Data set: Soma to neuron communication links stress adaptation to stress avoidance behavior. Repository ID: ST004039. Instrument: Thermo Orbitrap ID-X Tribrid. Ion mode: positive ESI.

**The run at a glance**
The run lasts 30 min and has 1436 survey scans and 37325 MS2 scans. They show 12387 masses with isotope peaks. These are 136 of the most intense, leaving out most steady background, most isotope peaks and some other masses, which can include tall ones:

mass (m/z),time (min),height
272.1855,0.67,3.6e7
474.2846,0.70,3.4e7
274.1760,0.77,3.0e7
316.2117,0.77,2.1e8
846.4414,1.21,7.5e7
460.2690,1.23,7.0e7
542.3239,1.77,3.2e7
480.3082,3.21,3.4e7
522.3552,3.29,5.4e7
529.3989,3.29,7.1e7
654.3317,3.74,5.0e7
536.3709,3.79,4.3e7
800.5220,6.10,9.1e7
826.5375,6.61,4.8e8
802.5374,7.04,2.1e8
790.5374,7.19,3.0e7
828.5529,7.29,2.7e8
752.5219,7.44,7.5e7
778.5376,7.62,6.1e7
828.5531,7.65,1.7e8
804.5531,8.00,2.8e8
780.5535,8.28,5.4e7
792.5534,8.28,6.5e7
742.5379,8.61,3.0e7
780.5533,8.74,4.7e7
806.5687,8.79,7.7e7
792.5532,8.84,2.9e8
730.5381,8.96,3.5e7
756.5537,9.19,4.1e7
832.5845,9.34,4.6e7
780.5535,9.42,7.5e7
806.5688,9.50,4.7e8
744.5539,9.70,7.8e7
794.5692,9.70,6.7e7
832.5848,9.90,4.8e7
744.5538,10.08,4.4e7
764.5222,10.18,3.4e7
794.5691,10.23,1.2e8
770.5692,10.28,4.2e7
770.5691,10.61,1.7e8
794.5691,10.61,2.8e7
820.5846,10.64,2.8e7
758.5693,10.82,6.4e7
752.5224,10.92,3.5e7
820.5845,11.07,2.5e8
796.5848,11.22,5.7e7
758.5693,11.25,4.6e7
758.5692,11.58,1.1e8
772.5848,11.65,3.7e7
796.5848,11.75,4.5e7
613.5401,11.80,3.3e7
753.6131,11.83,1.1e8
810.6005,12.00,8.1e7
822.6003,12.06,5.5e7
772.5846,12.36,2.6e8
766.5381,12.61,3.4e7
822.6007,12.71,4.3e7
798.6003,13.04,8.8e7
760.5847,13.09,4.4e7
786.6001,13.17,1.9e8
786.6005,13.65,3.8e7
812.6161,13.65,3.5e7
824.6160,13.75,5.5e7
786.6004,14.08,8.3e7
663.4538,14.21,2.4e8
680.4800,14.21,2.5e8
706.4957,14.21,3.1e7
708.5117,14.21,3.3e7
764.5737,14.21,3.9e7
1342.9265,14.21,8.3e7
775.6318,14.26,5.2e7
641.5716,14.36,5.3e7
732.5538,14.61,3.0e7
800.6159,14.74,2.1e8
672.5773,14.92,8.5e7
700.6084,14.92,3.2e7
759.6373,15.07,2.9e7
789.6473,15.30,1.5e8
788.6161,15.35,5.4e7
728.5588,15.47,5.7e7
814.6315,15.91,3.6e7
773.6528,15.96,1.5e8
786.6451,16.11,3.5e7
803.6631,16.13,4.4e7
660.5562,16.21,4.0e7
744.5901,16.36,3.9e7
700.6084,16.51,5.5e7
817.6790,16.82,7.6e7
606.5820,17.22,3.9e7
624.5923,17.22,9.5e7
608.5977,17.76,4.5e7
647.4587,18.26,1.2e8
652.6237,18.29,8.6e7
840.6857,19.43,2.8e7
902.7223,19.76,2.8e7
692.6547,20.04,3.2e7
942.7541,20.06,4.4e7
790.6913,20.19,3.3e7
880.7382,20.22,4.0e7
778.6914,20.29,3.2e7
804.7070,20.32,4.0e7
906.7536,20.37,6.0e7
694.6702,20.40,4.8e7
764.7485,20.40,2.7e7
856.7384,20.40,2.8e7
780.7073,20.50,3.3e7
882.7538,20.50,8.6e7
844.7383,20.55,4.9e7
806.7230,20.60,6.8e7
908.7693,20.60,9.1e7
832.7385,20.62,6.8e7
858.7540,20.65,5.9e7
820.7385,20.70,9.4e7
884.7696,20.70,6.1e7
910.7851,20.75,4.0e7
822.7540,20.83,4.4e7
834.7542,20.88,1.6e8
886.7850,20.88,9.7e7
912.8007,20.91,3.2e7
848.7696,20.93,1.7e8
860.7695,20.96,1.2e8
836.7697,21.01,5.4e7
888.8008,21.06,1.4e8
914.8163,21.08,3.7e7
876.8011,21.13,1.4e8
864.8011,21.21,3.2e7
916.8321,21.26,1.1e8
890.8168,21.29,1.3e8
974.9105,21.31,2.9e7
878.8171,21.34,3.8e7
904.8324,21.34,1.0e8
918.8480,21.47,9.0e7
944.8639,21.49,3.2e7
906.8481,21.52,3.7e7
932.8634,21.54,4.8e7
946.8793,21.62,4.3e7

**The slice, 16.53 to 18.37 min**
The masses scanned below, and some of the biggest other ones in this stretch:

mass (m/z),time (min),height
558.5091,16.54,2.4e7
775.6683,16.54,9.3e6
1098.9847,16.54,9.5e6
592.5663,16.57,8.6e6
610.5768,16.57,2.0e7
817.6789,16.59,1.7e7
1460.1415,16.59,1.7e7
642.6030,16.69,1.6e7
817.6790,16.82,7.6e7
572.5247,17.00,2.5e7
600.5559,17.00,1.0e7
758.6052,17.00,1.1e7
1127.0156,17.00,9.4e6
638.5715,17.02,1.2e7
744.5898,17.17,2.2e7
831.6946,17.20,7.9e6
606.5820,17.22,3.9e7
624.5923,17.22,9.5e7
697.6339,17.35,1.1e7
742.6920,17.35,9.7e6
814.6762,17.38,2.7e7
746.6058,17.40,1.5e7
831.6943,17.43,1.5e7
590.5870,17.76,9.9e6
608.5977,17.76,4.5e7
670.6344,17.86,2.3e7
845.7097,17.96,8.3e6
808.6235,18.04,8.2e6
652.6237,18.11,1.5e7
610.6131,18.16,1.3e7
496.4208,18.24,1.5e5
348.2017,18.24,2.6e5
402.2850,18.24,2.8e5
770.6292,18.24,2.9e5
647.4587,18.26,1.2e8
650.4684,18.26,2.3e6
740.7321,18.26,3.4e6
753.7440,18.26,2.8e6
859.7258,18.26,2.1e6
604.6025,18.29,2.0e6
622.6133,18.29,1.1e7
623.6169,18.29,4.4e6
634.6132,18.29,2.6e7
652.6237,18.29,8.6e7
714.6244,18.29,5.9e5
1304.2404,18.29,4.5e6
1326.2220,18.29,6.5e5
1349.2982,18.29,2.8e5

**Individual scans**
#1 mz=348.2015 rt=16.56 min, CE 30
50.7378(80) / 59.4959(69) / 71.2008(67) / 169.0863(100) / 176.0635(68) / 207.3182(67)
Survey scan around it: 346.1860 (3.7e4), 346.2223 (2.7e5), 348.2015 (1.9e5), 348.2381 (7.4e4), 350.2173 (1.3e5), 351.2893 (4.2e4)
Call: Tentative composition C16H30NO7+. This ion alone may not settle the call. Much of the strong signal is not assigned to this ion.

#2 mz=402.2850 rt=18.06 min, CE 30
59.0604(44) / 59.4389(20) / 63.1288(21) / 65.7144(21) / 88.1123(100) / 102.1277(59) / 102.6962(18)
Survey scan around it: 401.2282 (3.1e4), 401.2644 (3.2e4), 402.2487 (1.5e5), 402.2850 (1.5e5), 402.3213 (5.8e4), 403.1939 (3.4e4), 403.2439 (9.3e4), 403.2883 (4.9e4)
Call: Tentative composition C21H40NO6+. This scan alone may not settle the call. Confidence 0.88. The spectrum may be mixed.
Assigned peaks:
  102.1277 C6H16N+
  88.1123 C5H14N+

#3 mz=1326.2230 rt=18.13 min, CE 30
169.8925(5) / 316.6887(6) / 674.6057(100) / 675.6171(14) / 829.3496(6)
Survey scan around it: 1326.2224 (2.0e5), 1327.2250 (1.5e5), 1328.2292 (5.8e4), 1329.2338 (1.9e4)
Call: Composition C82H162N2NaO8+; not identified further. This ion alone may not settle the call. Much of the strong signal is not assigned to this ion.

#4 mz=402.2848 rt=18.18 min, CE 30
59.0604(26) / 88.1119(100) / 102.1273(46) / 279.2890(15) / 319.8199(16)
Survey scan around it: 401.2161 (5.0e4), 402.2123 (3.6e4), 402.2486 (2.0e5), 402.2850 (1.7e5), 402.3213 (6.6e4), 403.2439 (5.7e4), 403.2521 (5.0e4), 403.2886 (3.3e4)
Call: Tentative composition C21H40NO6+. This scan alone may not settle the call. Confidence 0.88. The spectrum may be mixed.
Assigned peaks:
  102.1273 C6H16N+
  88.1119 C5H14N+

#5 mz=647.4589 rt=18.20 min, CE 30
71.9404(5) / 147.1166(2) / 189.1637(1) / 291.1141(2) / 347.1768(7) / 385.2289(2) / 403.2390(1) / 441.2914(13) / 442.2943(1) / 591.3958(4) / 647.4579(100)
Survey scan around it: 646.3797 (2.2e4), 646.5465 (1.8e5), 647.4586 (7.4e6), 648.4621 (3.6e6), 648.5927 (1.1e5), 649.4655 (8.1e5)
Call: Tentatively Irgafos 168, CC(C)(C)c1ccc(OP(Oc2ccc(C(C)(C)C)cc2C(C)(C)C)Oc2ccc(C(C)(C)C)cc2C(C)(C)C)c(C(C)(C)C)c1 (C42H63O3P, [M+H]+). Confidence 0.60. Class: Benzene and substituted derivatives.
Assigned peaks:
  647.4579 C42H64O3P+ (precursor)
  591.3958 C38H56O3P+ loss of C4H8
  403.2390 C24H36O3P+
  347.1768 C20H28O3P+
  291.1141 C16H20O3P+
  189.1637 C14H21+
  147.1166 C11H15+
Possible structures for C42H63O3P [M+H]+ (probability):
  60% Irgafos 168, CC(C)(C)c1ccc(OP(Oc2ccc(C(C)(C)C)cc2C(C)(C)C)Oc2ccc(C(C)(C)C)cc2C(C)(C)C)c(C(C)(C)C)c1
  4% tris(3,5-ditert-butylphenyl) phosphite, CC(C)(C)c1cc(OP(Oc2cc(C(C)(C)C)cc(C(C)(C)C)c2)Oc2cc(C(C)(C)C)cc(C(C)(C)C)c2)cc(C(C)(C)C)c1
  36% none of these

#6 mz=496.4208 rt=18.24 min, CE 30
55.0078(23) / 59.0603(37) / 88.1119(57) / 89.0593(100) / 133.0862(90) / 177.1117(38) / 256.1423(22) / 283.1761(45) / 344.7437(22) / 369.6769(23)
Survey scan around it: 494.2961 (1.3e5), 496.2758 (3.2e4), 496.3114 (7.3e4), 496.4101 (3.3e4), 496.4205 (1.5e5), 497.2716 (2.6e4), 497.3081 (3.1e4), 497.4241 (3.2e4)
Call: Tentative composition C26H58NO7+. Confidence 0.68.

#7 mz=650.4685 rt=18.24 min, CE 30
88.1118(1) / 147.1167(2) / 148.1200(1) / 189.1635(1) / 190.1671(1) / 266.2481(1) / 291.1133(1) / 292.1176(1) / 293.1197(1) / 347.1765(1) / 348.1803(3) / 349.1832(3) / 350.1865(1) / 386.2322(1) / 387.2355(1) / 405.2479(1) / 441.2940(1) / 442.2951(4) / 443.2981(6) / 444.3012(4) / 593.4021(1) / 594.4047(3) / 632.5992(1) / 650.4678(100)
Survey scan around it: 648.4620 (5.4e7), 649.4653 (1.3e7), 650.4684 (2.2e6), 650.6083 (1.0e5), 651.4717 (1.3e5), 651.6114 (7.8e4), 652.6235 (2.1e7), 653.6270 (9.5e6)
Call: Precursor loses C4H8 to 594.4047. Small ions: 147.1167 C11H15+, 88.1118 C5H14N+. No formula scored well. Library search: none.

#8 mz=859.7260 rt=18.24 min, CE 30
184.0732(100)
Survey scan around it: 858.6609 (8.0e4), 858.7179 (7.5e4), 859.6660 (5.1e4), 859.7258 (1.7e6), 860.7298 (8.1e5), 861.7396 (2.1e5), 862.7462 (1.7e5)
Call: A weak lead: SM 44:1;O3, C49H99N2O7P, [M+H]+. Confidence 0.61.
Assigned peaks:
  184.0732 C5H15NO4P+

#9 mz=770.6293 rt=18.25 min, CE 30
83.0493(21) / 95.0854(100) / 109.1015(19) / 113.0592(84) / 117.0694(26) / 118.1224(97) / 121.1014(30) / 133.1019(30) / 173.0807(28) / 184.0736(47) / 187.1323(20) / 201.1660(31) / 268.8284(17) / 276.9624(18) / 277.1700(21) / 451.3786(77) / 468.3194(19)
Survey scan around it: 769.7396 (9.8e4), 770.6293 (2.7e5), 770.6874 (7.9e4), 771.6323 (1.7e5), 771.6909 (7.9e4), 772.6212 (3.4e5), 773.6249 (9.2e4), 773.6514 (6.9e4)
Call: Small ions: 173.0807 C8H13O4+, 121.1014 C9H13+, 118.1224 C6H16NO+, 117.0694 C9H9+, 113.0592 C6H9O2+, 95.0854 C7H11+, 83.0493 C5H7O+. No formula scored well. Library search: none.

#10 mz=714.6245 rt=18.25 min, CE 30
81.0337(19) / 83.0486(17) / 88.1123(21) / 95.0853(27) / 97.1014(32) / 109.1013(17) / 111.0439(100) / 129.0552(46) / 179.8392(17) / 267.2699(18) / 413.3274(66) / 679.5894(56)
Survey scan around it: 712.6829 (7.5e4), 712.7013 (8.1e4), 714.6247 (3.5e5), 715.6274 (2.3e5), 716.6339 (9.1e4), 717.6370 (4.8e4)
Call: Composition C42H84NO7+; not identified further. Confidence 0.99.
Assigned peaks:
  129.0552 C6H9O3+
  111.0439 C6H7O2+
  109.1013 C8H13+
  97.1014 C7H13+
  95.0853 C7H11+
  83.0486 C5H7O+
  81.0337 C5H5O+

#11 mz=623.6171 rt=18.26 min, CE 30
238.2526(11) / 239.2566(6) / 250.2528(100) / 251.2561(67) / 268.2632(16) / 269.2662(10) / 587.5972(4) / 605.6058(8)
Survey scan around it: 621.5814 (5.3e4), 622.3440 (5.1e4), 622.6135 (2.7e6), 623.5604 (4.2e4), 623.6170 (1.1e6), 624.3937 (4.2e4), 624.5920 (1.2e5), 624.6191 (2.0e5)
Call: Probably Cer 40:1;O2, C40H79NO3, as [M+H]+. The selected precursor is its M+1 isotope peak. Confidence 0.89.

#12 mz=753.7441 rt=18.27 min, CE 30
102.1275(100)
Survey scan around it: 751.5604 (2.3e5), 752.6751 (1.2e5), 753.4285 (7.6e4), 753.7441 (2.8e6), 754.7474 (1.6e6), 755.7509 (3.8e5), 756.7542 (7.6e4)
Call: Small ions: 102.1275 C6H16N+. Ranked ion formulas (unconfirmed): C47H97N2O4+, score 0.54. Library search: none.

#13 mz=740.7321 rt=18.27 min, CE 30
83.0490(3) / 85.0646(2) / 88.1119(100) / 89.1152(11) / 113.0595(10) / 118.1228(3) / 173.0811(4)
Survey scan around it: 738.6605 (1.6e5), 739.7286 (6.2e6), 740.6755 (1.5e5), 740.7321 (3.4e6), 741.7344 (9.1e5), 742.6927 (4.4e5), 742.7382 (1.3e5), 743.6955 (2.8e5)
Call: Small ions: 113.0595 C6H9O2+, 88.1119 C5H14N+. No formula scored well. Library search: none.

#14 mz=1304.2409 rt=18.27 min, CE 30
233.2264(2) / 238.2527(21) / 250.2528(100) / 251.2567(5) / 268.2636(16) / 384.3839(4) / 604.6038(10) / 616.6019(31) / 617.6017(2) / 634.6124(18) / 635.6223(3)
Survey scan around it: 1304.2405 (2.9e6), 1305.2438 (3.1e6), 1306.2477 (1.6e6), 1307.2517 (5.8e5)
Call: Composition C82H163N2O8+; not identified further. Confidence 0.95.
Assigned peaks:
  384.3839 C24H50NO2+
  268.2636 C17H34NO+
  250.2528 C17H32N+
  238.2527 C16H32N+

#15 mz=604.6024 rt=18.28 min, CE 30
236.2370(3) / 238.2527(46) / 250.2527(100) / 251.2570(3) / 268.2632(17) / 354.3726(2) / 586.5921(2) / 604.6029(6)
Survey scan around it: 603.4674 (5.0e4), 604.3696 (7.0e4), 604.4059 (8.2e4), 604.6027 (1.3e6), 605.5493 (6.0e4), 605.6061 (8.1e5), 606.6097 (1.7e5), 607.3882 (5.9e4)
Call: Composition C40H78NO2+; not identified further. Confidence 1.00.
Assigned peaks:
  604.6029 C40H78NO2+ (precursor)
  268.2632 C17H34NO+
  250.2527 C17H32N+
  238.2527 C16H32N+

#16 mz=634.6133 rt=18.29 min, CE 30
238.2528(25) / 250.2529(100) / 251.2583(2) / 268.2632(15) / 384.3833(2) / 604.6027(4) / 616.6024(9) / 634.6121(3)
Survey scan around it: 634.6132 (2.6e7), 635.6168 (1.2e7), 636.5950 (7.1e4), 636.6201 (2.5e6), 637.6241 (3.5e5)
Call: Composition C41H80NO3+; not identified further. Confidence 1.00. Class: Sphingolipids.
Assigned peaks:
  634.6121 C41H80NO3+ (precursor)
  616.6024 C41H78NO2+ loss of H2O
  268.2632 C17H34NO+
  250.2529 C17H32N+
  238.2528 C16H32N+

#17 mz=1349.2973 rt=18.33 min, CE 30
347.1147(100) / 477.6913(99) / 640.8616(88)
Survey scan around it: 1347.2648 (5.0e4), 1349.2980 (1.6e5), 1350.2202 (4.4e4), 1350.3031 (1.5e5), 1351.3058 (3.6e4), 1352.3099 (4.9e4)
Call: Tentative composition C84H170N3O8+. This ion alone may not settle the call. Much of the strong signal is not assigned to this ion.

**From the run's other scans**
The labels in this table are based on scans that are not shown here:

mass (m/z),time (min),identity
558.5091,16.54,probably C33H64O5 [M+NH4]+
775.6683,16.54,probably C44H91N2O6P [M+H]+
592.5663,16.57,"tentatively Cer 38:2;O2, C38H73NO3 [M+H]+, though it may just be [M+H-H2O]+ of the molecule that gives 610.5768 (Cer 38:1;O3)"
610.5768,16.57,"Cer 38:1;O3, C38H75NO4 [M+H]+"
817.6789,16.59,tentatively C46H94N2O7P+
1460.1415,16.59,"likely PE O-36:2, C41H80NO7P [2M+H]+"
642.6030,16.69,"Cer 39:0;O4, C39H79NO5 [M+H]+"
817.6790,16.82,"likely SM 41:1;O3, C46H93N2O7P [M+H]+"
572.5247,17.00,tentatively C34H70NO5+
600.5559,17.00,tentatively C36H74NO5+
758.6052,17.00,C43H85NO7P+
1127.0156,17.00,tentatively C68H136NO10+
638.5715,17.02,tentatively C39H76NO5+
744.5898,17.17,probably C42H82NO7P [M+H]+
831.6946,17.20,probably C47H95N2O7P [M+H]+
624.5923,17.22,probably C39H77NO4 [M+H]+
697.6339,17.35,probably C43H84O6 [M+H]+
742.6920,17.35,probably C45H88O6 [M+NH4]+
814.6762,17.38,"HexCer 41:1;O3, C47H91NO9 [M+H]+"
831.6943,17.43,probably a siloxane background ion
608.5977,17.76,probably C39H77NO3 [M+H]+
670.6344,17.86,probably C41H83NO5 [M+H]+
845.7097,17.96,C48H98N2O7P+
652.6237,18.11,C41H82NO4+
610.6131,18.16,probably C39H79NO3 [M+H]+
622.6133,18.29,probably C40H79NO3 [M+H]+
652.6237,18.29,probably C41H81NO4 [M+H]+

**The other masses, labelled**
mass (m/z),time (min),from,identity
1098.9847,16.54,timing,probably [2M+NH4]+ of the molecule that gives 558.5091 (C33H64O5)
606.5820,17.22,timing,probably [M+H-H2O]+ of the molecule that gives 624.5923 (C39H77NO4)
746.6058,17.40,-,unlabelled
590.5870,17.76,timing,probably [M+H-H2O]+ of the molecule that gives 608.5977 (C39H77NO3)
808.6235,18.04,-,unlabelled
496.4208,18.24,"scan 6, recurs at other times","tentatively C26H58NO7+ (perhaps background, or a peak's tail)"
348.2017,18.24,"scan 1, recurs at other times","tentatively C16H30NO7+ (the spectrum may be mixed) (perhaps background, or a peak's tail)"
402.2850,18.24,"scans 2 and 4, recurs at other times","tentatively C21H40NO6+ (the spectrum may be mixed) (perhaps background, or a peak's tail)"
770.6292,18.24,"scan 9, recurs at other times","unlabelled (perhaps background, or a peak's tail)"
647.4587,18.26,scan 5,"tentatively Irgafos 168, C42H63O3P [M+H]+, usually a lab contaminant"
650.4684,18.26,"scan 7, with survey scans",probably an isotope peak of 647.4587
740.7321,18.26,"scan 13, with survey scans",probably an isotope peak of 739.7286
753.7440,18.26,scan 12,unlabelled
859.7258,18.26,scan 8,"tentatively SM 44:1;O3, C49H99N2O7P [M+H]+"
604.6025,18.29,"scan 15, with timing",probably [M+H-H2O]+ of the molecule that gives 622.6133 (C40H79NO3)
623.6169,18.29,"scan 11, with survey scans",probably an isotope peak of 622.6133
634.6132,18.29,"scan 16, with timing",probably [M+H-H2O]+ of the molecule that gives 652.6237 (C41H81NO4)
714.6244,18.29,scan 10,C42H84NO7+
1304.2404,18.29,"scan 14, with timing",probably [2M+H]+ of the molecule that gives 652.6237 (C41H81NO4)
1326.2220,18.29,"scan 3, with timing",probably [2M+Na]+ of the molecule that gives 652.6237 (C41H81NO4)
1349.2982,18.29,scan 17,tentatively C84H170N3O8+ (the spectrum may be mixed)

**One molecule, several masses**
- At 16.54 min, 2 masses probably come from one molecule, C33H64O5: 558.5091 [M+NH4]+ and 1098.9847 [2M+NH4]+.
- At 17.22 min, 2 masses probably come from one molecule, C39H77NO4: 624.5923 [M+H]+ and 606.5820 [M+H-H2O]+.
- At 17.76 min, 2 masses probably come from one molecule, C39H77NO3: 608.5977 [M+H]+ and 590.5870 [M+H-H2O]+.
- At 18.29 min, 4 masses probably come from one molecule, C41H81NO4: 652.6237 [M+H]+, 634.6132 [M+H-H2O]+, 1304.2404 [2M+H]+ and 1326.2220 [2M+Na]+.
- At 18.29 min, 2 masses probably come from one molecule, C40H79NO3: 622.6133 [M+H]+ and 604.6025 [M+H-H2O]+.